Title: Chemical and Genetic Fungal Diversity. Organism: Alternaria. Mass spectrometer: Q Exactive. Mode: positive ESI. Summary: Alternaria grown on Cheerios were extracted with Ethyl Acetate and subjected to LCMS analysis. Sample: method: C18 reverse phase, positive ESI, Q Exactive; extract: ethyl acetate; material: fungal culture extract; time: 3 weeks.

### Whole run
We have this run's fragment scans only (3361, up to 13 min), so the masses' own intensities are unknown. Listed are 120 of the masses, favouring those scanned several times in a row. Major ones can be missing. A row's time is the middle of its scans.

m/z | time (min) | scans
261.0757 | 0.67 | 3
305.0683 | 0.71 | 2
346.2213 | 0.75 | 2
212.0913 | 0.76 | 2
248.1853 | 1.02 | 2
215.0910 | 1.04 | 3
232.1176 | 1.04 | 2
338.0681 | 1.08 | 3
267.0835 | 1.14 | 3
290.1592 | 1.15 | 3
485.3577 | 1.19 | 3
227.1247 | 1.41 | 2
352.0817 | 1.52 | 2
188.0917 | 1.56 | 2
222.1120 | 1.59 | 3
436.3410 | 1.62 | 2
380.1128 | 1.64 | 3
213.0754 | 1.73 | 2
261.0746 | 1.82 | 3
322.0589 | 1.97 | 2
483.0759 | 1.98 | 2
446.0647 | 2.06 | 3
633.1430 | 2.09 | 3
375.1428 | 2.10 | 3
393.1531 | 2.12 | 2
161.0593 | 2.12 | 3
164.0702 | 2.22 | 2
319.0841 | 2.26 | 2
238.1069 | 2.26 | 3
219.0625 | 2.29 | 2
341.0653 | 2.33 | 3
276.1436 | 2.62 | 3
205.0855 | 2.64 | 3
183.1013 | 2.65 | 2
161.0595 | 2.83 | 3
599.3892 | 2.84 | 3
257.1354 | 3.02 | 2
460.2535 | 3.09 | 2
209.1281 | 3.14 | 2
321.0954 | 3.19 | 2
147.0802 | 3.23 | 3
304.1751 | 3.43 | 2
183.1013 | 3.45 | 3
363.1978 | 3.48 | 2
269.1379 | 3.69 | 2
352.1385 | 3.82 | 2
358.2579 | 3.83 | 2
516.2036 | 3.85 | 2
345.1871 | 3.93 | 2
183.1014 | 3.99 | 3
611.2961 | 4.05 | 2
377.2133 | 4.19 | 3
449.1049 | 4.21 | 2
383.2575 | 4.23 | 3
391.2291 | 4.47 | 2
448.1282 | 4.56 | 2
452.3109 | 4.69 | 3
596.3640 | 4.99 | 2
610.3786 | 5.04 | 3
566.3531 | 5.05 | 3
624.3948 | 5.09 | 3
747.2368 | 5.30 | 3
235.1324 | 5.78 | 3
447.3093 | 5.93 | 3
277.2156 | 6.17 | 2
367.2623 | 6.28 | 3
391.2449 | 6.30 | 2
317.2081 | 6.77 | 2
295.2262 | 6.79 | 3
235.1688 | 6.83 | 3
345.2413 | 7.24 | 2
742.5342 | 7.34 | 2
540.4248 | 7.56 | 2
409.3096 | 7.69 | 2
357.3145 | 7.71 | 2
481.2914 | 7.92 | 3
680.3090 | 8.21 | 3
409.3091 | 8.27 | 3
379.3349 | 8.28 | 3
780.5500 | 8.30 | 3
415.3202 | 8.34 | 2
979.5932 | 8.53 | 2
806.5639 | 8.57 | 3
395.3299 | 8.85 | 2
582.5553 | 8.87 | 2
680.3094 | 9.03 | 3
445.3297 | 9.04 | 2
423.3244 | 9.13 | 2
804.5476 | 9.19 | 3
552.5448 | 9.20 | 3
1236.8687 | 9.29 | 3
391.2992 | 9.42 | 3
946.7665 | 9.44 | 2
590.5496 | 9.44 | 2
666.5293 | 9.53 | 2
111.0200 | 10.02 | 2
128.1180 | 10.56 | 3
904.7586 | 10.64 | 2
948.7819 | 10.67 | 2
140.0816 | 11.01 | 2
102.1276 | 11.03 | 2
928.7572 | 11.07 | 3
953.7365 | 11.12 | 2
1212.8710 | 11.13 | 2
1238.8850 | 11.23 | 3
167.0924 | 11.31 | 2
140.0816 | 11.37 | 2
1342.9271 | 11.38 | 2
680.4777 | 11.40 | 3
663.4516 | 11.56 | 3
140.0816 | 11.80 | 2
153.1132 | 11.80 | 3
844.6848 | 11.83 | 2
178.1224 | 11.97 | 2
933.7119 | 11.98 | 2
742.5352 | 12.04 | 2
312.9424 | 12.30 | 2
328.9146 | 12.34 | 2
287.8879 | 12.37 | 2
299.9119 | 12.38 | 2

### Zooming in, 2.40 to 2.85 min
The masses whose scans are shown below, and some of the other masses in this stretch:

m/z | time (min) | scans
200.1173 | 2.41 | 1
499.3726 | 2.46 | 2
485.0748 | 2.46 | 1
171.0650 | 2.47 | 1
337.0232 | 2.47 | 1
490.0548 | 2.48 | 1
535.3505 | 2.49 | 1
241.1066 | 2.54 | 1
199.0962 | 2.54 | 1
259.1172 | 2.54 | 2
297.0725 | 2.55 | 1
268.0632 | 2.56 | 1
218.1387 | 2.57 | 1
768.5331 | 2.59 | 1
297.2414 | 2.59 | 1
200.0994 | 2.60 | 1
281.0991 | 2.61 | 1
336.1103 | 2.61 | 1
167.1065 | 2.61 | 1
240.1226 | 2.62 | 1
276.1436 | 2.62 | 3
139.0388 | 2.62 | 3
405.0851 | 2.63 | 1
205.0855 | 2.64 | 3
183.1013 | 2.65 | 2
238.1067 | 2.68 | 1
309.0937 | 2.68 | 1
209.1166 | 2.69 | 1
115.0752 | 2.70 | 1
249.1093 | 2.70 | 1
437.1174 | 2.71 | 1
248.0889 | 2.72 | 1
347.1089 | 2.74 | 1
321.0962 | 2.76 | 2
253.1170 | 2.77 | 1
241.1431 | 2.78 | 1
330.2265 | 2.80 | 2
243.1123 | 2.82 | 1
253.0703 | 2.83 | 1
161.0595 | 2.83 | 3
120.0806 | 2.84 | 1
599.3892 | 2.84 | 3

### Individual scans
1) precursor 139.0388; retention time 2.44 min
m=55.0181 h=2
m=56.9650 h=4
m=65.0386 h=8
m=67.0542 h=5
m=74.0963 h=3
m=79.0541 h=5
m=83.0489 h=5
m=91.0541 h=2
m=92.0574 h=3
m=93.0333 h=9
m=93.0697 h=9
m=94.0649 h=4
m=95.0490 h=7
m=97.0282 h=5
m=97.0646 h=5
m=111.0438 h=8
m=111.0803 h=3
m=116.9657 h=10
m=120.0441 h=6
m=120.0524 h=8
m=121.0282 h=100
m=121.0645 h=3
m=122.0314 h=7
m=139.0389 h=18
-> Mass differences fit H2O to 121.0282. Fragment formulas: 121.0282 C7H5O2+, 111.0438 C6H7O2+, 93.0333 C6H5O+, 65.0386 C5H5+. Likely formula C7H6O3 ([M+H]+, ion C7H7O3+).
Possible structures for C7H6O3 [M+H]+ (probability): 3-(furan-2-yl)prop-2-enoic acid, O=C(O)C=Cc1ccco1, p=0.13; 5-(2-oxopropylidene)furan-2-one, CC(=O)C=C1C=CC(=O)O1, p=0.05; something else, p=0.82

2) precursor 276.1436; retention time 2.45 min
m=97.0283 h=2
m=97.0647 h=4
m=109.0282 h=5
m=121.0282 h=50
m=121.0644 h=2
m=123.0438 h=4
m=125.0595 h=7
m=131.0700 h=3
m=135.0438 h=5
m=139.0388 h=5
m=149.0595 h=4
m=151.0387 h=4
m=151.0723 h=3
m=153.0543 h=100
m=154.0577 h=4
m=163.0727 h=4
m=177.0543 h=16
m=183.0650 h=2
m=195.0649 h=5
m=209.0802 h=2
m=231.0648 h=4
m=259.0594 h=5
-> Probably not a sample metabolite as such: calcium adduct ion, CaC7H25N4O3Na+.

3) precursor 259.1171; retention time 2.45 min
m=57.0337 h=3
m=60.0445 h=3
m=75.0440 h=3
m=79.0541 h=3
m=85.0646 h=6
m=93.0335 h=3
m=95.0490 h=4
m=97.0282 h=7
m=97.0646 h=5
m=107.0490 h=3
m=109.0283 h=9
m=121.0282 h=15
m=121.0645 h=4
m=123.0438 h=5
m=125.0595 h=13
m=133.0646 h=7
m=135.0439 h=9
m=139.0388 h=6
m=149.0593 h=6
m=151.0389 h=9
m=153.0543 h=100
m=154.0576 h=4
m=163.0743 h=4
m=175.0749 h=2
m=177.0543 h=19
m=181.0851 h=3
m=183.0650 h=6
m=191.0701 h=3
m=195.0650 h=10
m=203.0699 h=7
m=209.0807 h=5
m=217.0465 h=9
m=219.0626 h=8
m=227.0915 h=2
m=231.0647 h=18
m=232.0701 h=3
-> Assigned ions: 177.0543 C10H9O3+, 153.0543 C8H9O3+, 125.0595 C7H9O2+, 121.0282 C7H5O2+. Likely formula C12H18O6 ([M+H]+, ion C12H19O6+).
Possible structures for C12H18O6 [M+H]+ (probability): COC(=O)C1=COC(C)C2C1C(O)C(O)C2(C)O, p=0.08; COC(=O)C1=COC(O)C2C(C)OC(OC)CC12 (in silico), p=0.06; Murranolide A, COC(CC1(OC)C=CC(=O)O1)C1OC1C(C)O, p=0.04; something else, p=0.82

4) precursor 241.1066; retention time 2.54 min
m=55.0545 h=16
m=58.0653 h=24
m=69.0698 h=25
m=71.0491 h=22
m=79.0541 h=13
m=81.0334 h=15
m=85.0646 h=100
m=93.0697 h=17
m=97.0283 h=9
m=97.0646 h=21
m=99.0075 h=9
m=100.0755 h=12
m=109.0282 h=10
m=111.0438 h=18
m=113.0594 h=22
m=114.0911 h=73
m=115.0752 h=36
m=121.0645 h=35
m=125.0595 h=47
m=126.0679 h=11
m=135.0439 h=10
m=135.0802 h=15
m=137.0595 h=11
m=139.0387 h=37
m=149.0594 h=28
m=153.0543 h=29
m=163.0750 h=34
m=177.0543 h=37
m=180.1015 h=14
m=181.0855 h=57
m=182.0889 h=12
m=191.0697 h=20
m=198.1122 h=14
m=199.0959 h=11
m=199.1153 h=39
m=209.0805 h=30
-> Mass differences fit CH4O to 209.0805, C2H2O to 199.0959, C2H4O2 to 181.0855, C6H10O5 to 79.0541. Likely formula C12H16O5 ([M+H]+, ion C12H17O5+).

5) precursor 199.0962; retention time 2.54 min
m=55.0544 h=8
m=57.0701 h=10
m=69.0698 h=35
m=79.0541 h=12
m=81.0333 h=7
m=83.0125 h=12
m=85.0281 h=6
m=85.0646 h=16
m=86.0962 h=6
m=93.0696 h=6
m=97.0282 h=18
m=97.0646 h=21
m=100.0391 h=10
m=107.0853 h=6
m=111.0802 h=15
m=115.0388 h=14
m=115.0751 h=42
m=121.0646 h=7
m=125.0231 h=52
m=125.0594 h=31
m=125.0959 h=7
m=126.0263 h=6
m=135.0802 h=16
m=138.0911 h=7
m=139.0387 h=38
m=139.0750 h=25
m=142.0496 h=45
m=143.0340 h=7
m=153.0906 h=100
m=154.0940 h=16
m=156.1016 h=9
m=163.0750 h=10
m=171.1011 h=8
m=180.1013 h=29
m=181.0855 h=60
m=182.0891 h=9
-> Assigned ions: 181.0855 C10H13O3+, 153.0906 C9H13O2+, 125.0231 C6H5O3+. Likely formula C10H14O4 ([M+H]+, ion C10H15O4+).

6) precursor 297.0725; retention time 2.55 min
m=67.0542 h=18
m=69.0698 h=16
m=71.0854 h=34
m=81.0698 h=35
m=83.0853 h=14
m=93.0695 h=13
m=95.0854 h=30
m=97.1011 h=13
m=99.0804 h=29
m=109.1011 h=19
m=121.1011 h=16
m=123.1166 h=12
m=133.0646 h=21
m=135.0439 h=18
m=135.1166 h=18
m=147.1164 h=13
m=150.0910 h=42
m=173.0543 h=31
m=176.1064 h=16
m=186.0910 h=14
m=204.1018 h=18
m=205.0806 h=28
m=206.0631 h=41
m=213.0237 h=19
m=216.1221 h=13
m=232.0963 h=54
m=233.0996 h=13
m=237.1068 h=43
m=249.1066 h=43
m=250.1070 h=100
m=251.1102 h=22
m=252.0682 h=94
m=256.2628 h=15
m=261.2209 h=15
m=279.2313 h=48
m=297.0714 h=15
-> Comes out with scan 3, and the two masses fit one molecule, C12H18O6, as [M+H]+ there and [M+K]+ here. Without that clue: Fragments with one fitting formula: 150.0910 C9H12NO+, 99.0804 C6H11O+, 95.0854 C7H11+, 81.0698 C6H9+, 71.0854 C5H11+. No formula scored well. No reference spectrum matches.

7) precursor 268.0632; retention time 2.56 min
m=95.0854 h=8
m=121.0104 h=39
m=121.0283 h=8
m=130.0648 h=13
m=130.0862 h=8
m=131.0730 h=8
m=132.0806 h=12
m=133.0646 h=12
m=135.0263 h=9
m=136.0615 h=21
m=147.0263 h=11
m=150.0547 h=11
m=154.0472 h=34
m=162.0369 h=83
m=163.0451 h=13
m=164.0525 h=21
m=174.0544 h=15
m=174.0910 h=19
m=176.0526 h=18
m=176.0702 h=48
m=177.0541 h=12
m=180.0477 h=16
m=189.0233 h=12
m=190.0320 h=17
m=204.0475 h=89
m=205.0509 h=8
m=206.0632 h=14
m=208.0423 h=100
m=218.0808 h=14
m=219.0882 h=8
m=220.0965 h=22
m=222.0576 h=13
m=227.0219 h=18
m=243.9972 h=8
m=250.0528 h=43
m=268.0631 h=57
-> Ion formula C12H14NO4S+; adduct and structure open.

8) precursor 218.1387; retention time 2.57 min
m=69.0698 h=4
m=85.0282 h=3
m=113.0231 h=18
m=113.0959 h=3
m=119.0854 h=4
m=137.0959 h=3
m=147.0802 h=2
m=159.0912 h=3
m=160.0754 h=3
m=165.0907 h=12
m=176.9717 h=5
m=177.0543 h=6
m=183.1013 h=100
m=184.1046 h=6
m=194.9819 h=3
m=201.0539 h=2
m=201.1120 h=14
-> Assigned ions: 201.1120 C10H17O4+, 183.1013 C10H15O3+, 113.0231 C5H5O3+. Likely formula C10H16O4 ([M+NH4]+, ion C10H20NO4+).

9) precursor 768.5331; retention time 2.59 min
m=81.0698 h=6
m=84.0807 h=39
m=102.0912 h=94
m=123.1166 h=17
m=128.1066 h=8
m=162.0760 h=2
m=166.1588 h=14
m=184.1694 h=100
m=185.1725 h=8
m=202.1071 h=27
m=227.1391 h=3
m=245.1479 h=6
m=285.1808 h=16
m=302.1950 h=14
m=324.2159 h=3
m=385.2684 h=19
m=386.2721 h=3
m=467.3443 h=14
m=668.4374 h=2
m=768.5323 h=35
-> Fragments with one fitting formula: 166.1588 C11H20N+, 128.1066 C7H14NO+, 123.1166 C9H15+, 102.0912 C5H12NO+, 84.0807 C5H10N+. Often a marker: 84.0807 (lysine or pipecolate immonium); isomers are possible. No formula scored well. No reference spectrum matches.

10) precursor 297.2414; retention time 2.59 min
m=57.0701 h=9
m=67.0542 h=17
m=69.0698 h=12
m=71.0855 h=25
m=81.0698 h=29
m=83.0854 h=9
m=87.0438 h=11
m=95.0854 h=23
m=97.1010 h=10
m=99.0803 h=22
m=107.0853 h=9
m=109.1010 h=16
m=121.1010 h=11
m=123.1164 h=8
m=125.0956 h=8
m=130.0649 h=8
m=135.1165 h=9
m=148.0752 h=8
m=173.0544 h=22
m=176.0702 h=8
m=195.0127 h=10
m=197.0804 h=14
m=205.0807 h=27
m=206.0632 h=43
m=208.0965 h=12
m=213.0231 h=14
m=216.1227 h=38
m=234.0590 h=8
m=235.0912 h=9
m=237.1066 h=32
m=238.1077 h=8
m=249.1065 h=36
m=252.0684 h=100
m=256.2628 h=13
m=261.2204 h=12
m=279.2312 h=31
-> Mass differences fit H2O to 279.2312, 2 H2O to 261.2204. Fragment formulas: 279.2312 C18H31O2+, 81.0698 C6H9+, 71.0855 C5H11+. Ion formula C18H33O3+; adduct and structure open. Some main peaks are unassigned, so the spectrum may be mixed.

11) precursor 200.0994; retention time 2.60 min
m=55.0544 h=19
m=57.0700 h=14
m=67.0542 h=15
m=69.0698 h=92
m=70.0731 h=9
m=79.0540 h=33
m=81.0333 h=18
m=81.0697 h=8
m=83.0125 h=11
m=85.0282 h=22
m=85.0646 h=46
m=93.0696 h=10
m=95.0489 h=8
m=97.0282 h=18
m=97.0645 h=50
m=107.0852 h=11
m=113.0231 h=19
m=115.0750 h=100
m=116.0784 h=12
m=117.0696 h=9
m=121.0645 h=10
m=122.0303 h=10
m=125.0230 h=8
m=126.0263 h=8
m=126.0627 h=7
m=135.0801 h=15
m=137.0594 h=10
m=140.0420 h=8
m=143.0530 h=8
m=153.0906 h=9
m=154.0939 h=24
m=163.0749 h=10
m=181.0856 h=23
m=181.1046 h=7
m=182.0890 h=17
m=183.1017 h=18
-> Mass differences fit H2O to 182.0890, CH2O2 to 154.0939. Likely formula C10H14O4 ([M+H]+, ion C10H15O4+). What was isolated is the M+1 isotope of that ion.

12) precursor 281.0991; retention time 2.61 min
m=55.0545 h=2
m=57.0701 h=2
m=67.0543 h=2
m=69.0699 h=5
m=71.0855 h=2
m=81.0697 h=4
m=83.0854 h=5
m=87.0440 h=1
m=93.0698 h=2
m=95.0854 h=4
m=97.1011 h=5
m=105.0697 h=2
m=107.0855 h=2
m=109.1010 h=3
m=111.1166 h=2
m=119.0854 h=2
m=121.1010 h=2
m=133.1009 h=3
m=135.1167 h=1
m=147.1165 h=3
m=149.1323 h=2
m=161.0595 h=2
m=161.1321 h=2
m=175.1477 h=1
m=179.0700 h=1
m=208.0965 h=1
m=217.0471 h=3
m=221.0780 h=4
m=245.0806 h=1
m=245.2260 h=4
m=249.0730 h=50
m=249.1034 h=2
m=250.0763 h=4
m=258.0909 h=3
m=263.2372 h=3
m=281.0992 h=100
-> Appears at about the same time as scan 3, and together they fit one molecule, C12H18O6, as [M+H]+ there and [M+Na]+ here. The ion is then C12H18NaO6+.

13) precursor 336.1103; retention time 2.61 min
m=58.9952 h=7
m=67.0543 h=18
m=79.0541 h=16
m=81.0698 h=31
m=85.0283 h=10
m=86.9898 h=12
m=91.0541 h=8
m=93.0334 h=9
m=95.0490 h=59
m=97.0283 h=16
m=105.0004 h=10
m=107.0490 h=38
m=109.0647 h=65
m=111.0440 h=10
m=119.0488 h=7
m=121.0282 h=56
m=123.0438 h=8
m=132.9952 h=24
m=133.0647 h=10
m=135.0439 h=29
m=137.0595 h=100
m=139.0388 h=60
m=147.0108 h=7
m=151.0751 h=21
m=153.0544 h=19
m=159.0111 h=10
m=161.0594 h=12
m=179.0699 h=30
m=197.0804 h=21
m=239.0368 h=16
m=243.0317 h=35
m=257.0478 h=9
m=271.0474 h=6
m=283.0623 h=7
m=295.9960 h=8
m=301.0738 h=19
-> Probably not a sample metabolite as such: calcium adduct ion, CaC15H22NO5+.

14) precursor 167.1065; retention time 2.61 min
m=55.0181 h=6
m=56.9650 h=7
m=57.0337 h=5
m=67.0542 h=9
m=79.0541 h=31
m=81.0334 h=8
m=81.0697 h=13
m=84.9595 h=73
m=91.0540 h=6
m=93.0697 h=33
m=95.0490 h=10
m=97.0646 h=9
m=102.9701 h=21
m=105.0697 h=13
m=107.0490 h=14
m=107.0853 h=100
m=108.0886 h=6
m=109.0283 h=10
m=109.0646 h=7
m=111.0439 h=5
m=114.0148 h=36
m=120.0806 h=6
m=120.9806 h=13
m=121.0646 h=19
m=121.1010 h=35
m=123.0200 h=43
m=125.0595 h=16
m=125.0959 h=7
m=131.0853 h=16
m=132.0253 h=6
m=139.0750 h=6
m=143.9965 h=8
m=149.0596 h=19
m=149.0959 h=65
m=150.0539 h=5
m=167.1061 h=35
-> Ion formula C10H15O2+; adduct and structure open.

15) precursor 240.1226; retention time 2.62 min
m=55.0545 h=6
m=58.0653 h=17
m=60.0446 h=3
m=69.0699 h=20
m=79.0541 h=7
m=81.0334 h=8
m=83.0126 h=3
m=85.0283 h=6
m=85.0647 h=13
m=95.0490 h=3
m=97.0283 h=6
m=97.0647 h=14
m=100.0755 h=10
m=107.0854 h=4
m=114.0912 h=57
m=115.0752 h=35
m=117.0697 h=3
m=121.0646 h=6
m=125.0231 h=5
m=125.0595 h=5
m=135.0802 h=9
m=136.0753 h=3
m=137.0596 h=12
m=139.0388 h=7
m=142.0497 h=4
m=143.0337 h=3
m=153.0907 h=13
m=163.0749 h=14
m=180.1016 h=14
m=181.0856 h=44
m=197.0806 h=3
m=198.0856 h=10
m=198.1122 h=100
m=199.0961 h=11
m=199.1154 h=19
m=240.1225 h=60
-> Mass differences fit C2H2O to 198.1122, C2H4O2 to 180.1016. Fragments: 198.1122 C10H16NO3+, 181.0856 C10H13O3+, 114.0912 C6H12NO+. Likely formula C12H17NO4 ([M+H]+, ion C12H18NO4+).

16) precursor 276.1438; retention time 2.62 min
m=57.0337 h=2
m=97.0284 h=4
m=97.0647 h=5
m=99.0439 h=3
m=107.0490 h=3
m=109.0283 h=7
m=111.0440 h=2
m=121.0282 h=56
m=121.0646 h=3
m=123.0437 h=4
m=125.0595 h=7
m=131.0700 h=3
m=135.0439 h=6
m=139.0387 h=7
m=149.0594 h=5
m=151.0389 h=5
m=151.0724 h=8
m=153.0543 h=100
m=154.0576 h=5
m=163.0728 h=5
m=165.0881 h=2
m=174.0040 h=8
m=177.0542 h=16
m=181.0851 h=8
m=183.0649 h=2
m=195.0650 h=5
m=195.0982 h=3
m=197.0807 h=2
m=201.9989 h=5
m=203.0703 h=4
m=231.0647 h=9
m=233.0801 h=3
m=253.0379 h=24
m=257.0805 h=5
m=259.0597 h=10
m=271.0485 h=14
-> Comes out with scan 3, and the two masses fit one molecule, C12H18O6, as [M+H]+ there and [M+NH4]+ here. From this scan alone: Probably not a sample metabolite as such: calcium adduct ion, CaC7H25N4O3Na+.

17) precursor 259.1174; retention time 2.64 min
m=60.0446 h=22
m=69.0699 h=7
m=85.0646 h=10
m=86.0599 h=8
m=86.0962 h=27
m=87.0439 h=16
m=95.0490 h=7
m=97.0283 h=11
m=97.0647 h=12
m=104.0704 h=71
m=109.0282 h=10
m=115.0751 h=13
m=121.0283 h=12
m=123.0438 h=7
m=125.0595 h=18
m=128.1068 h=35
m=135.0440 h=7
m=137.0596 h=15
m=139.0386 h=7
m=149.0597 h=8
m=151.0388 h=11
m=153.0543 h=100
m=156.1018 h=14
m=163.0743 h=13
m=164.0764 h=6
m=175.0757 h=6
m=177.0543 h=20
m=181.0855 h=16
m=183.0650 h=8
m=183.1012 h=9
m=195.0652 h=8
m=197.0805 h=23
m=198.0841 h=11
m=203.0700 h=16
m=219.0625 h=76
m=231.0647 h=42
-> Mass differences fit C6H10O5 to 97.0647. Fragments with one fitting formula: 153.0543 C8H9O3+, 128.1068 C7H14NO+, 104.0704 C4H10NO2+, 86.0962 C5H12N+, 60.0446 C2H6NO+. Often a marker: 86.0962 (leucine or isoleucine immonium); isomers are possible. No formula scored well. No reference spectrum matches.

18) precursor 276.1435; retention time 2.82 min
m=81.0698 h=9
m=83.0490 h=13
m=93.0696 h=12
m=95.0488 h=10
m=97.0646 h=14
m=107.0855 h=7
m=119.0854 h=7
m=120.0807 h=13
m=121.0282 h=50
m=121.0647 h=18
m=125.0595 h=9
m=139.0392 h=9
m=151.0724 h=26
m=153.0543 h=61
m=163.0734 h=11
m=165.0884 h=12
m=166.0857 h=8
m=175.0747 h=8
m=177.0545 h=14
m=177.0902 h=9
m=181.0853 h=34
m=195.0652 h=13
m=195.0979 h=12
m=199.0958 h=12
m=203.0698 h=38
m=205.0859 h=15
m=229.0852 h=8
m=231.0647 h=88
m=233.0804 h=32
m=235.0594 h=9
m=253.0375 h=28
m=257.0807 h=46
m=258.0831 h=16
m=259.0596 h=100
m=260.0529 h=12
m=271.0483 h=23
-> This mass peaks at the same time as that of scan 3, and together they fit one molecule, C12H18O6, as [M+H]+ there and [M+NH4]+ here. So this ion is probably C12H22NO6+.

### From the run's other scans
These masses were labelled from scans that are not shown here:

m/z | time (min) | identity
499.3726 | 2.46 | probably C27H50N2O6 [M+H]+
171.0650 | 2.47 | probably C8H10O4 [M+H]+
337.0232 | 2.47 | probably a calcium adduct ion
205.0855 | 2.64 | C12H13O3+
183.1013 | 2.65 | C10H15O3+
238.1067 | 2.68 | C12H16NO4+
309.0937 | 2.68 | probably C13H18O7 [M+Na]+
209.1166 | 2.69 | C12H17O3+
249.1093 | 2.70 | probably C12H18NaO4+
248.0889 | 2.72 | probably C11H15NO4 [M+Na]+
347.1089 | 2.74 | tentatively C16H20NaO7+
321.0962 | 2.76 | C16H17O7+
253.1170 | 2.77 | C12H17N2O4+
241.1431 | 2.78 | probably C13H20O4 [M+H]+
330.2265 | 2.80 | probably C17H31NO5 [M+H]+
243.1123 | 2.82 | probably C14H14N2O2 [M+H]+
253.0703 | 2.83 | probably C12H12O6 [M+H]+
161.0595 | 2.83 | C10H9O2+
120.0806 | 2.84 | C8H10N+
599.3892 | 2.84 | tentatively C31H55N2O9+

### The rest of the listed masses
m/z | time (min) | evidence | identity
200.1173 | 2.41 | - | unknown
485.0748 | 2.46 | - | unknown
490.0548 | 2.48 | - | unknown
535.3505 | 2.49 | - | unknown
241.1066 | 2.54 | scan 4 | probably C12H16O5 [M+H]+
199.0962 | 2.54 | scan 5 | probably C10H14O4 [M+H]+
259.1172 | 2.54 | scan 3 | probably C12H18O6 [M+H]+
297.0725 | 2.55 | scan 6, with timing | probably [M+K]+ of the molecule that gives 259.1172 (C12H18O6)
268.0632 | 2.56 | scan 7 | C12H14NO4S+
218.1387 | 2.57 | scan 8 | probably C10H16O4 [M+NH4]+
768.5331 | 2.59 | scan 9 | unknown
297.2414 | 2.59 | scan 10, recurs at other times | probably C18H33O3+ (the spectrum may be mixed) (perhaps background, or a peak's tail)
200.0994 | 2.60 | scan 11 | perhaps an isotope peak of C10H15O4+
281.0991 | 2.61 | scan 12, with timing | probably [M+Na]+ of the molecule that gives 259.1172 (C12H18O6)
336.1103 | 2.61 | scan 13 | probably a calcium adduct ion
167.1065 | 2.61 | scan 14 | C10H15O2+
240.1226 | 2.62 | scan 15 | probably C12H17NO4 [M+H]+
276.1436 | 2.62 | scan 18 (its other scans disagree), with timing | probably [M+NH4]+ of the molecule that gives 259.1172 (C12H18O6)
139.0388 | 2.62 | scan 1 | probably C7H6O3 [M+H]+
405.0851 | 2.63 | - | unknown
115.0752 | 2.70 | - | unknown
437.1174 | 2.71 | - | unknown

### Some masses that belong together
- At 2.54 min, 4 masses probably come from one molecule, C12H18O6: 259.1172 [M+H]+, 281.0991 [M+Na]+, 276.1436 [M+NH4]+ and 297.0725 [M+K]+.